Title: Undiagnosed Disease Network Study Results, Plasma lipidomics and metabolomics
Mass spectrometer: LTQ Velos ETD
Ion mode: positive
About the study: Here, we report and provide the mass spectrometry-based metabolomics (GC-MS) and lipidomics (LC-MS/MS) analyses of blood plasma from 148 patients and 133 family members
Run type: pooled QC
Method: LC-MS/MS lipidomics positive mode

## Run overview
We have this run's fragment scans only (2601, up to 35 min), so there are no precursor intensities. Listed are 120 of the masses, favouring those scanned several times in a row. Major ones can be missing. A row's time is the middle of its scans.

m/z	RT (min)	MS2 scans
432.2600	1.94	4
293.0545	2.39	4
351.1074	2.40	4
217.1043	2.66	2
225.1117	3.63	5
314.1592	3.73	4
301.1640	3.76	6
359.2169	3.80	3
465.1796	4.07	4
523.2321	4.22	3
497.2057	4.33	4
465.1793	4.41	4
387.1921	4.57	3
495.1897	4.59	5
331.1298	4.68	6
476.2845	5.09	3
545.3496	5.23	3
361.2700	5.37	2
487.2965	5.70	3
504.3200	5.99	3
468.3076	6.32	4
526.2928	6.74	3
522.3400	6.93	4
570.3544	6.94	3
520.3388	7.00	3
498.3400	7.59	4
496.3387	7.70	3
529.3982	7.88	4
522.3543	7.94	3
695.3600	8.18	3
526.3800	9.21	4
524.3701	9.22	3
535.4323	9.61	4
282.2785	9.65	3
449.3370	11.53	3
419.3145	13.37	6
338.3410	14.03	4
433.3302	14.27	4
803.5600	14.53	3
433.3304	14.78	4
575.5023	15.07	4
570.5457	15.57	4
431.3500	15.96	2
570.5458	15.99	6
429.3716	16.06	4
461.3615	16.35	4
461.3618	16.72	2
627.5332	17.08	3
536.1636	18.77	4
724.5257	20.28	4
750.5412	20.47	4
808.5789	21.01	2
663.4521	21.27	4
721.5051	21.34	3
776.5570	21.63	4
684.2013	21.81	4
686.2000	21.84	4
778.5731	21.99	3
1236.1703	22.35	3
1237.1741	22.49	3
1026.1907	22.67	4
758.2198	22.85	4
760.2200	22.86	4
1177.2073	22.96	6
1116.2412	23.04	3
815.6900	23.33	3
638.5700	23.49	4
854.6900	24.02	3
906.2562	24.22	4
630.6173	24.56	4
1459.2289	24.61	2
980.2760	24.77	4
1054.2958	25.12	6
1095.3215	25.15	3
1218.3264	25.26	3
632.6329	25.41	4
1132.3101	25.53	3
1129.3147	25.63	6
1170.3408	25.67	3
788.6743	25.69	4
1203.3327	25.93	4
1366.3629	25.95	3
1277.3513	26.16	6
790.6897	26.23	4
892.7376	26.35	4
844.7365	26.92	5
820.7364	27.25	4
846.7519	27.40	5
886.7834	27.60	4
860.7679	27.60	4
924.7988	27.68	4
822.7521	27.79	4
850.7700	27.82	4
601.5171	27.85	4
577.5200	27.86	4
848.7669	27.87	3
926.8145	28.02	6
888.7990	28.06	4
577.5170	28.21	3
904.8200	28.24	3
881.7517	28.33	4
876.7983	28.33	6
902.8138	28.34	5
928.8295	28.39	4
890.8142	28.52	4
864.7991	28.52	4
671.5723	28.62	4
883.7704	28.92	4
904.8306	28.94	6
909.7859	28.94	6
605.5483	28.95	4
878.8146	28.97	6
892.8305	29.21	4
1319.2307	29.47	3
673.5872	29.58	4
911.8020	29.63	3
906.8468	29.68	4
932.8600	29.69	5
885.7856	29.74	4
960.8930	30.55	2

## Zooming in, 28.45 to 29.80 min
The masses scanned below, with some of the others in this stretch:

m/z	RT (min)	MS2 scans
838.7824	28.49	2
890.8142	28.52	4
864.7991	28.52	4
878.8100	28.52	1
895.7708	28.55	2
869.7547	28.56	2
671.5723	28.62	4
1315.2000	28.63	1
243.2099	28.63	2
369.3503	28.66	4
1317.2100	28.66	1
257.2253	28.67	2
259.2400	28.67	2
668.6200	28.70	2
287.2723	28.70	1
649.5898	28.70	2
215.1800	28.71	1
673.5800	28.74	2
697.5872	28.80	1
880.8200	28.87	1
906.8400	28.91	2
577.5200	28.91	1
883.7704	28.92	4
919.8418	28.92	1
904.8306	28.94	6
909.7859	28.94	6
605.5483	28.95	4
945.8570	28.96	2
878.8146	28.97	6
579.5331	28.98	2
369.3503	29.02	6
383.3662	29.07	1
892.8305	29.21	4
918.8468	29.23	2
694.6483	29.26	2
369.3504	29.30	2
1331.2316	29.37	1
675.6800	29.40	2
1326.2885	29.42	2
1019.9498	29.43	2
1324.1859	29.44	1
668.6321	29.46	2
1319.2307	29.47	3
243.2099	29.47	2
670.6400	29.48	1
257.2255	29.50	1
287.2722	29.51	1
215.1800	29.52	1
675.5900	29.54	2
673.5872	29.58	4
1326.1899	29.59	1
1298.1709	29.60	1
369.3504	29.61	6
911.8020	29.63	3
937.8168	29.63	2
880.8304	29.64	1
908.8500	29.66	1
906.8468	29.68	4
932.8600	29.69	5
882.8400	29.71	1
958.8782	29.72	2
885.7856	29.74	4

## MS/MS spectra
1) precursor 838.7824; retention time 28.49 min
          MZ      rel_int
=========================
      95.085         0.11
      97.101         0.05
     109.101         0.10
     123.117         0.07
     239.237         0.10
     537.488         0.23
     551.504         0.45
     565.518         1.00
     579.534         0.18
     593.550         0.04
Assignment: triacylglycerol; TG 49:0; C52H100O6; [M+NH4]+. Sum composition; the individual chains are not resolved.
Fragment ions: 95.085 C7H11+; 97.101 C7H13+; 109.101 C8H13+; 123.117 C9H15+; 239.237 C16H31O+; 537.488 C34H65O4+; 551.504 C35H67O4+; 565.518 C36H69O4+; 579.534 C37H71O4+; 593.550 C38H73O4+

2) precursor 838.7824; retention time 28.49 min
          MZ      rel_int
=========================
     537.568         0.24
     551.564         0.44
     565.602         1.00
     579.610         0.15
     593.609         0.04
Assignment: Tentative composition C52H104NO6+. A better scan would help confirm this.

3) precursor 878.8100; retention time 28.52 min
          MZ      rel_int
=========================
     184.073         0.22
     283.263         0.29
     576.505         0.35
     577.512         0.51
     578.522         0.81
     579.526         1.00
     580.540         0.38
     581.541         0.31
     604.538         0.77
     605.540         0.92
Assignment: Tentative composition C55H106NO6+. The selected precursor is its M+2 isotope peak.

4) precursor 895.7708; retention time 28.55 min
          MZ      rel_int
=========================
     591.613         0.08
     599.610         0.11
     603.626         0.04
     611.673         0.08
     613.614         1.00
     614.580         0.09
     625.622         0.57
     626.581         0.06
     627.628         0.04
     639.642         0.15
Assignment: C56H104NaO6+; most likely C56H104O6 as [M+Na]+. No structure assigned. Likely class: Glycerolipids. A better scan would help confirm this.
Fragment ions: 613.614 C39H81O4+; 625.622 C42H82NaO+

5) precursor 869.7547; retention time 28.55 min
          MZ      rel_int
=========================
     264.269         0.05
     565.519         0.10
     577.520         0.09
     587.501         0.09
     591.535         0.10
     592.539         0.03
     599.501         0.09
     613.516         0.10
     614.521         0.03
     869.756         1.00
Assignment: C54H102NaO6+; most likely C54H102O6 as [M+Na]+. No structure assigned.
Fragment ions: 565.519 C36H69O4+; 577.520 C37H69O4+; 591.535 C38H71O4+; 599.501 C37H68NaO4+; 613.516 C38H70NaO4+; 869.756 C54H102NaO6+ (precursor)

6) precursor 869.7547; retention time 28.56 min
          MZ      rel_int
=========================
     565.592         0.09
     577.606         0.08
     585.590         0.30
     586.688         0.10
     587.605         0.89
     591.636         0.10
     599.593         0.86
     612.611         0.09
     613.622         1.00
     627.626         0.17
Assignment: Ion formula C54H102NaO6+; adduct and structure open. A better scan would help confirm this.

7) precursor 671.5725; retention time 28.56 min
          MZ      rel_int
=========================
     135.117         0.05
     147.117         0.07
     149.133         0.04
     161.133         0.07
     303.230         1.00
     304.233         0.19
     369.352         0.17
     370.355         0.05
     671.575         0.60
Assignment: Tentatively the lipid CE 18:2 (C45H76O2, [M+Na]+).
Fragment ions: 135.117 C10H15+; 147.117 C11H15+; 149.133 C11H17+; 161.133 C12H17+; 303.230 C18H32NaO2+; 369.352 C27H45+; 671.575 C45H76NaO2+ (precursor)

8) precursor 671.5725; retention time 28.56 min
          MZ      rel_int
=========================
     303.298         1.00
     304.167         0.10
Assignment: Ion formula C45H76NaO2+; adduct and structure open. A better scan would help confirm this. Some main peaks are unassigned, so the spectrum may be mixed.

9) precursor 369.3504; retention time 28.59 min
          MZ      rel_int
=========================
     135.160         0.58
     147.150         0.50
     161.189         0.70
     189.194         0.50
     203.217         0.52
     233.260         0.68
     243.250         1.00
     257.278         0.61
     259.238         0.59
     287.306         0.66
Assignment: Ion formula C27H45+; adduct and structure open. A better scan would help confirm this. Some main peaks are unassigned, so the spectrum may be mixed.

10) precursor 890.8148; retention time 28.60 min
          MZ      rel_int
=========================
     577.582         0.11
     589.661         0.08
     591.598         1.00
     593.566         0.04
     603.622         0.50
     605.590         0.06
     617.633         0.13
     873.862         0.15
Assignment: Appears at about the same time as scan 4, and the two masses fit one molecule, C56H104O6, as [M+Na]+ there and [M+NH4]+ here. The ion is then C56H108NO6+.

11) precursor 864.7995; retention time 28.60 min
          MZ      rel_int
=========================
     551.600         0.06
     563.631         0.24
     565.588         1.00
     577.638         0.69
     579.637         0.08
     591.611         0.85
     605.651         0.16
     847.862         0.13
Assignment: Elutes with scan 5, and the two masses fit one molecule, C54H102O6, as [M+Na]+ there and [M+NH4]+ here. That would make the ion C54H106NO6+.

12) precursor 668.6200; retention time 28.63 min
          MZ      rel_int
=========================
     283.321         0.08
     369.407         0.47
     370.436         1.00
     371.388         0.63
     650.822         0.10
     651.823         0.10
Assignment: Tentative composition C41H82NO5+. A better scan would help confirm this.

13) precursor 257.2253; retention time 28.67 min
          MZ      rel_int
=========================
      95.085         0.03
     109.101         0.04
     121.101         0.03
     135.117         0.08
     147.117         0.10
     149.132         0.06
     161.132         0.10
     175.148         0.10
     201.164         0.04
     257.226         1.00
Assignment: Ion formula C19H29+; adduct and structure open. Likely class: Steroids and steroid derivatives.
Fragment ions: 95.085 C7H11+; 109.101 C8H13+; 121.101 C9H13+; 135.117 C10H15+; 147.117 C11H15+; 149.132 C11H17+; 161.132 C12H17+ (C7H12 lost); 175.148 C13H19+ (C6H10 lost); 201.164 C15H21+ (C4H8 lost); 257.226 C19H29+ (precursor)

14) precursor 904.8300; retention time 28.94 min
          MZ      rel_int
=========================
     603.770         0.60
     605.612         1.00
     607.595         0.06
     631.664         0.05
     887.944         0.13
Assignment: Tentative composition C57H110NO6+.

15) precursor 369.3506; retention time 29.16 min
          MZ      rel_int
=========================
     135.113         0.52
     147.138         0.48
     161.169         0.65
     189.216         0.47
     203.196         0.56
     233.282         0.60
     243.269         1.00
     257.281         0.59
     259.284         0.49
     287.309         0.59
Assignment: Ion formula C27H45+; adduct and structure open. A better scan would help confirm this. Some main peaks are unassigned, so the spectrum may be mixed.

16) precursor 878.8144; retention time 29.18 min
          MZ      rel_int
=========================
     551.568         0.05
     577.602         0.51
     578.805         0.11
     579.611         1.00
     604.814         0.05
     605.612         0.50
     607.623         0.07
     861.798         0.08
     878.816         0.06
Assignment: Ion formula C55H108NO6+; adduct and structure open. A better scan would help confirm this.

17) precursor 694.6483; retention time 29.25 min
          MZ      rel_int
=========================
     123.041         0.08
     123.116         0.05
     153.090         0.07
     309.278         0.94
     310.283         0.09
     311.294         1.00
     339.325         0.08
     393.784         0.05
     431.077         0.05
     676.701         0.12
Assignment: C47H84NO2+; most likely C47H80O2 as [M+NH4]+. No structure assigned. A better scan would help confirm this.
Possible structures for C47H80O2 [M+NH4]+ (probability): CCC=CCC=CCC=CCCCCCCCC(=O)OC1CCC2(C)C(CCC3C2CCC2(C)C(C(C)CCC(CC)C(C)C)CCC32)C1 (0.15); CCCCCCCCCC=CCCCCCCCC(=O)OC1CCC2(C)C(=CCC3C2CCC2(C)C(C(C)C=CC(C)C(C)C)CCC32)C1 (0.06); CCCCCCC=CC=CCCCCCCCC(=O)OC1CCC2(C)C(=CCC3C2CCC2(C)C(C(C)CCC(CC)C(C)C)CCC32)C1 (0.03); something else (0.76)
Fragment ions: 123.116 C9H15+; 153.090 C9H13O2+; 309.278 C20H37O2+; 311.294 C20H39O2+; 339.325 C22H43O2+

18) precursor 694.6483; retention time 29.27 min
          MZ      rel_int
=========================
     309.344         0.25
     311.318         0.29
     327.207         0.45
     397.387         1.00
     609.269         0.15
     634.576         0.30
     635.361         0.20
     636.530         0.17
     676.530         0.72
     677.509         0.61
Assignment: Tentative composition C47H84NO2+.

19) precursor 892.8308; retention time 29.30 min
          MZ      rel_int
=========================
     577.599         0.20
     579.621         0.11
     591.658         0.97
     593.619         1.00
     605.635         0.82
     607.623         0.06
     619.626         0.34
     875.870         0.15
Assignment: Ion formula C56H110NO6+; adduct and structure open. A better scan would help confirm this.

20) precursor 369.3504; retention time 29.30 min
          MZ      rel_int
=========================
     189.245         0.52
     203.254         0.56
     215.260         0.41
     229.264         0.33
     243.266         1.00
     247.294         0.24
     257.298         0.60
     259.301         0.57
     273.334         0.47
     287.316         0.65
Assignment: Ion formula C27H45+; adduct and structure open. A better scan would help confirm this. Some main peaks are unassigned, so the spectrum may be mixed.

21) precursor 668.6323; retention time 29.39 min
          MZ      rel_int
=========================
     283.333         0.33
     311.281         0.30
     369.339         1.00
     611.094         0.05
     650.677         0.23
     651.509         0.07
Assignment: Ion formula C45H82NO2+; adduct and structure open. Likely class: Steroids and steroid derivatives. A better scan would help confirm this.
Fragment ions: 369.339 C26H43N+•

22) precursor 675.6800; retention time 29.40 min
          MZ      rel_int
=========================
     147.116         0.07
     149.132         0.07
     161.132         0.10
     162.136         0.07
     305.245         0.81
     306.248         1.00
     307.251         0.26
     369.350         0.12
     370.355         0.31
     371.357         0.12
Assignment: Low-mass fragments fit 161.132 C12H17+, 149.132 C11H17+, 147.116 C11H15+.

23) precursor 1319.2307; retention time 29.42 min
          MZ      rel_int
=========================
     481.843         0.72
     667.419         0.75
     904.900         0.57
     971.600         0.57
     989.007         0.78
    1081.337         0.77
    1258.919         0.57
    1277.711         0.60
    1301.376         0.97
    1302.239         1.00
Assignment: Tentative composition C90H160NO4+. This ion alone may not settle the call.

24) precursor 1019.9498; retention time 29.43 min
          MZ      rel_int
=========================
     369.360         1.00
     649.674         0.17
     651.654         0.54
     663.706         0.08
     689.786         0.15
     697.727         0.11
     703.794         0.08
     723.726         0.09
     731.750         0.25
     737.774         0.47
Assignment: Tentative composition C72H123O2+. A better scan would help confirm this. Some main peaks are unassigned, so the spectrum may be mixed.

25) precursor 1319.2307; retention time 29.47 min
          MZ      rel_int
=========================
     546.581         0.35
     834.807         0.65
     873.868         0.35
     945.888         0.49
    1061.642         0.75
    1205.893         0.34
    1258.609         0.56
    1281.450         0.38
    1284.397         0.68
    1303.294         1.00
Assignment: Ion formula C90H160NO4+; adduct and structure open. This ion alone may not settle the call. Some main peaks are unassigned, so the spectrum may be mixed.

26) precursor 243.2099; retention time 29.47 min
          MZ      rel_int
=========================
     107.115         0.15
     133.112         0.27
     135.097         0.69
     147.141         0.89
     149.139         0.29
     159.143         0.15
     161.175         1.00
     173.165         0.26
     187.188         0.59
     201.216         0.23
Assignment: Ion formula C18H27+; adduct and structure open. A better scan would help confirm this. Some main peaks are unassigned, so the spectrum may be mixed.

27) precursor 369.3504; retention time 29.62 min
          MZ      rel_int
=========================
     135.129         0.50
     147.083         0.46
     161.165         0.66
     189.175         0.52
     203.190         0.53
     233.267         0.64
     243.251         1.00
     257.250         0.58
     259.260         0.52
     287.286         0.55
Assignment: Ion formula C27H45+; adduct and structure open. A better scan would help confirm this. Some main peaks are unassigned, so the spectrum may be mixed.

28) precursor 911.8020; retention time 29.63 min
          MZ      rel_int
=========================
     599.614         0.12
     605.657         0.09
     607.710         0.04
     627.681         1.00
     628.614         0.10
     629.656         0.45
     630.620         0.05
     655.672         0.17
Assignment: C57H108NaO6+; most likely C57H108O6 as [M+Na]+. No structure assigned. Likely class: Glycerolipids. A better scan would help confirm this.
Fragment ions: 599.614 C42H79O+; 605.657 C42H85O+; 627.681 C45H87+; 629.656 C42H86NaO+

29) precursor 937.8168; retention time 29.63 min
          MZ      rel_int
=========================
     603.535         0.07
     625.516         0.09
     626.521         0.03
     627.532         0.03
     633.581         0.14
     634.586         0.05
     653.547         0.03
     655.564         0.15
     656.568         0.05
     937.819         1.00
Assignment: C59H110NaO6+; most likely C59H110O6 as [M+Na]+. No structure assigned. Likely class: Glycerolipids.
Fragment ions: 603.535 C39H71O4+; 625.516 C39H70NaO4+; 633.581 C41H77O4+; 653.547 C41H74NaO4+; 937.819 C59H110NaO6+ (precursor)

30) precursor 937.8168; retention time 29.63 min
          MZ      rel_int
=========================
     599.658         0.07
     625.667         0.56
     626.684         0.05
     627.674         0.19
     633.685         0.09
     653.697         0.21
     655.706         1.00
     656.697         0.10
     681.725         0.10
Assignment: C59H110NaO6+; most likely C59H110O6 as [M+Na]+. No structure assigned. A better scan would help confirm this.
Fragment ions: 653.697 C47H89+

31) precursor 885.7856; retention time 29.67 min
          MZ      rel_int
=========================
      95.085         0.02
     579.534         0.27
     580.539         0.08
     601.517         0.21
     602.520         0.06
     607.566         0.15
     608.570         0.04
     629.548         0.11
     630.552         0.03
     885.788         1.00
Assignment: C55H106NaO6+; most likely C55H106O6 as [M+Na]+. No structure assigned.
Fragment ions: 95.085 C7H11+; 579.534 C37H71O4+; 601.517 C37H70NaO4+; 607.566 C39H75O4+; 629.548 C39H74NaO4+; 885.788 C55H106NaO6+ (precursor)

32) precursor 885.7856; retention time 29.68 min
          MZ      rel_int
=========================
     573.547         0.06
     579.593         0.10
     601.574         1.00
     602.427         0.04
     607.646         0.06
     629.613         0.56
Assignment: C55H106NaO6+; most likely C55H106O6 as [M+Na]+. No structure assigned. Likely class: Glycerolipids. A better scan would help confirm this.
Fragment ions: 573.547 C35H73O5+; 601.574 C37H77O5+

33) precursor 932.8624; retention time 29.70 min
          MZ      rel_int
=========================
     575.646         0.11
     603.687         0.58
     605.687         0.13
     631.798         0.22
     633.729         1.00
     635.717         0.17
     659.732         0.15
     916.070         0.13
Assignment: Appears at about the same time as scan 29, and the two masses fit one molecule, C59H110O6, as [M+Na]+ there and [M+NH4]+ here. That would make the ion C59H114NO6+.

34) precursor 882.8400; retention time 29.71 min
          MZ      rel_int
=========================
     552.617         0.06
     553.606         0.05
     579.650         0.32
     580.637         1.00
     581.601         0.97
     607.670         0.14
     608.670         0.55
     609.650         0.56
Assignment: Tentative composition C55H110NO6+. The selected precursor is its M+2 isotope peak.

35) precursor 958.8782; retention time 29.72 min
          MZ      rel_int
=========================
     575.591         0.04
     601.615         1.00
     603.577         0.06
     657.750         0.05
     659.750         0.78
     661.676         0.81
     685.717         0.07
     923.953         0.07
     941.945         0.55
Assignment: Tentative composition C61H116NO6+. A better scan would help confirm this.

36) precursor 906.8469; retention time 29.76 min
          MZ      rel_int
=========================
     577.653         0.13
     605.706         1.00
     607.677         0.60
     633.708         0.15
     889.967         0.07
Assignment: Elutes with scan 28, and together they fit one molecule, C57H108O6, as [M+Na]+ there and [M+NH4]+ here. The ion is then C57H112NO6+.

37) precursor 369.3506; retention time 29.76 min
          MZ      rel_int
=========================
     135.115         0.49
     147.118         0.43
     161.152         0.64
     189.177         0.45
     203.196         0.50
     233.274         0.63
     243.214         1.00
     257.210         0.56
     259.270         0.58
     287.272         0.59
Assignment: Tentative composition C27H45+. A better scan would help confirm this. Some main peaks are unassigned, so the spectrum may be mixed.

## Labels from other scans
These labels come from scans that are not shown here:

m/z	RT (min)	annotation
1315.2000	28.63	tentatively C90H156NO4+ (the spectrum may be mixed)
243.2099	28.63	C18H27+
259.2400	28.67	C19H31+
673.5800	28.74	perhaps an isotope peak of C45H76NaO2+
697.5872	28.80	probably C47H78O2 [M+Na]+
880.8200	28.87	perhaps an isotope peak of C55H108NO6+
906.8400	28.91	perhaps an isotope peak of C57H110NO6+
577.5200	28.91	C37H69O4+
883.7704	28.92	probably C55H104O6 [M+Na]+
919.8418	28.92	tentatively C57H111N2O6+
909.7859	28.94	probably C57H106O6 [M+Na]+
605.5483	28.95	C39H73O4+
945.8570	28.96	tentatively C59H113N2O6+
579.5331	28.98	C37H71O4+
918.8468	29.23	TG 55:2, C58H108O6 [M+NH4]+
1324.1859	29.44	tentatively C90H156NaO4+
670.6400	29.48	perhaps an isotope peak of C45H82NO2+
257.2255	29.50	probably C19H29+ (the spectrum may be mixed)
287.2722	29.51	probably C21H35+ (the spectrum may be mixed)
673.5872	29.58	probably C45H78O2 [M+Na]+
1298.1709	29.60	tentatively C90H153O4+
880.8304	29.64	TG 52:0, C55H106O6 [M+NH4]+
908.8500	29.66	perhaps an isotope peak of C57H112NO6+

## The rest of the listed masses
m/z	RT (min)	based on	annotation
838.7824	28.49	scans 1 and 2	TG 49:0, C52H100O6 [M+NH4]+
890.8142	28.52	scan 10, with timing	probably [M+NH4]+ of the molecule that gives 895.7708 (C56H104O6)
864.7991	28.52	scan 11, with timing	probably [M+NH4]+ of the molecule that gives 869.7547 (C54H102O6)
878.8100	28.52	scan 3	perhaps an isotope peak of C55H106NO6+
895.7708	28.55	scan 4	probably C56H104O6 [M+Na]+
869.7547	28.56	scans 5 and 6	probably C54H102O6 [M+Na]+
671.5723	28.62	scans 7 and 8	tentatively CE 18:2, C45H76O2 [M+Na]+
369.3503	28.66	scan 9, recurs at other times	probably C27H45+ (the spectrum may be mixed) (perhaps background, or a peak's tail)
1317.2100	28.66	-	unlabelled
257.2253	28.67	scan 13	C19H29+
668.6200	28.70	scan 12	tentatively C41H82NO5+
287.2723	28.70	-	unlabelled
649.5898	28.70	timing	probably [M+H]+ of the molecule that gives 671.5723 (tentatively CE 18:2)
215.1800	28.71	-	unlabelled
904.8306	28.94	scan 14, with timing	probably [M+NH4]+ of the molecule that gives 909.7859 (C57H106O6)
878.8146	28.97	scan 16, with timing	probably [M+NH4]+ of the molecule that gives 883.7704 (C55H104O6)
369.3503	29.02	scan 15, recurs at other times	probably C27H45+ (the spectrum may be mixed) (perhaps background, or a peak's tail)
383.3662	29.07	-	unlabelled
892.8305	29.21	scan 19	probably C56H110NO6+
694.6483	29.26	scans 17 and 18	probably C47H80O2 [M+NH4]+
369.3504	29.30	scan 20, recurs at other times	probably C27H45+ (the spectrum may be mixed) (perhaps background, or a peak's tail)
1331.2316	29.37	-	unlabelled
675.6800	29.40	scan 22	unlabelled
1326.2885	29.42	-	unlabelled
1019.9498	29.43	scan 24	tentatively C72H123O2+ (the spectrum may be mixed)
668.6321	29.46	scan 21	probably C45H82NO2+
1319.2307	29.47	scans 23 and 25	tentatively C90H160NO4+
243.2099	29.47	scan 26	probably C18H27+ (the spectrum may be mixed)
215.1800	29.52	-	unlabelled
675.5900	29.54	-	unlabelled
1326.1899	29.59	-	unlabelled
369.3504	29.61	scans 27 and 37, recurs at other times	probably C27H45+ (the spectrum may be mixed) (perhaps background, or a peak's tail)
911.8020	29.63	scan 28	probably C57H108O6 [M+Na]+
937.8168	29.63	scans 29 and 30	probably C59H110O6 [M+Na]+
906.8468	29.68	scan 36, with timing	probably [M+NH4]+ of the molecule that gives 911.8020 (C57H108O6)
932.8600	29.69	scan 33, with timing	probably [M+NH4]+ of the molecule that gives 937.8168 (C59H110O6)
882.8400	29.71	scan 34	perhaps an isotope peak of C55H110NO6+
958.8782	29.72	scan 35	tentatively C61H116NO6+
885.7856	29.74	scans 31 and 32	probably C55H106O6 [M+Na]+

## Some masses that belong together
- At 28.55 min, 2 masses probably come from one molecule, C56H104O6: 895.7708 [M+Na]+ and 890.8142 [M+NH4]+.
- At 28.56 min, 2 masses probably come from one molecule, C54H102O6: 869.7547 [M+Na]+ and 864.7991 [M+NH4]+.
- At 28.62 min, 2 masses probably come from one molecule, tentatively CE 18:2 (C45H76O2): 671.5723 [M+Na]+ and 649.5898 [M+H]+.
- At 28.92 min, 2 masses probably come from one molecule, C55H104O6: 883.7704 [M+Na]+ and 878.8146 [M+NH4]+.
- At 28.94 min, 2 masses probably come from one molecule, C57H106O6: 909.7859 [M+Na]+ and 904.8306 [M+NH4]+.
- At 29.63 min, 2 masses probably come from one molecule, C57H108O6: 911.8020 [M+Na]+ and 906.8468 [M+NH4]+.
- At 29.63 min, 2 masses probably come from one molecule, C59H110O6: 937.8168 [M+Na]+ and 932.8600 [M+NH4]+.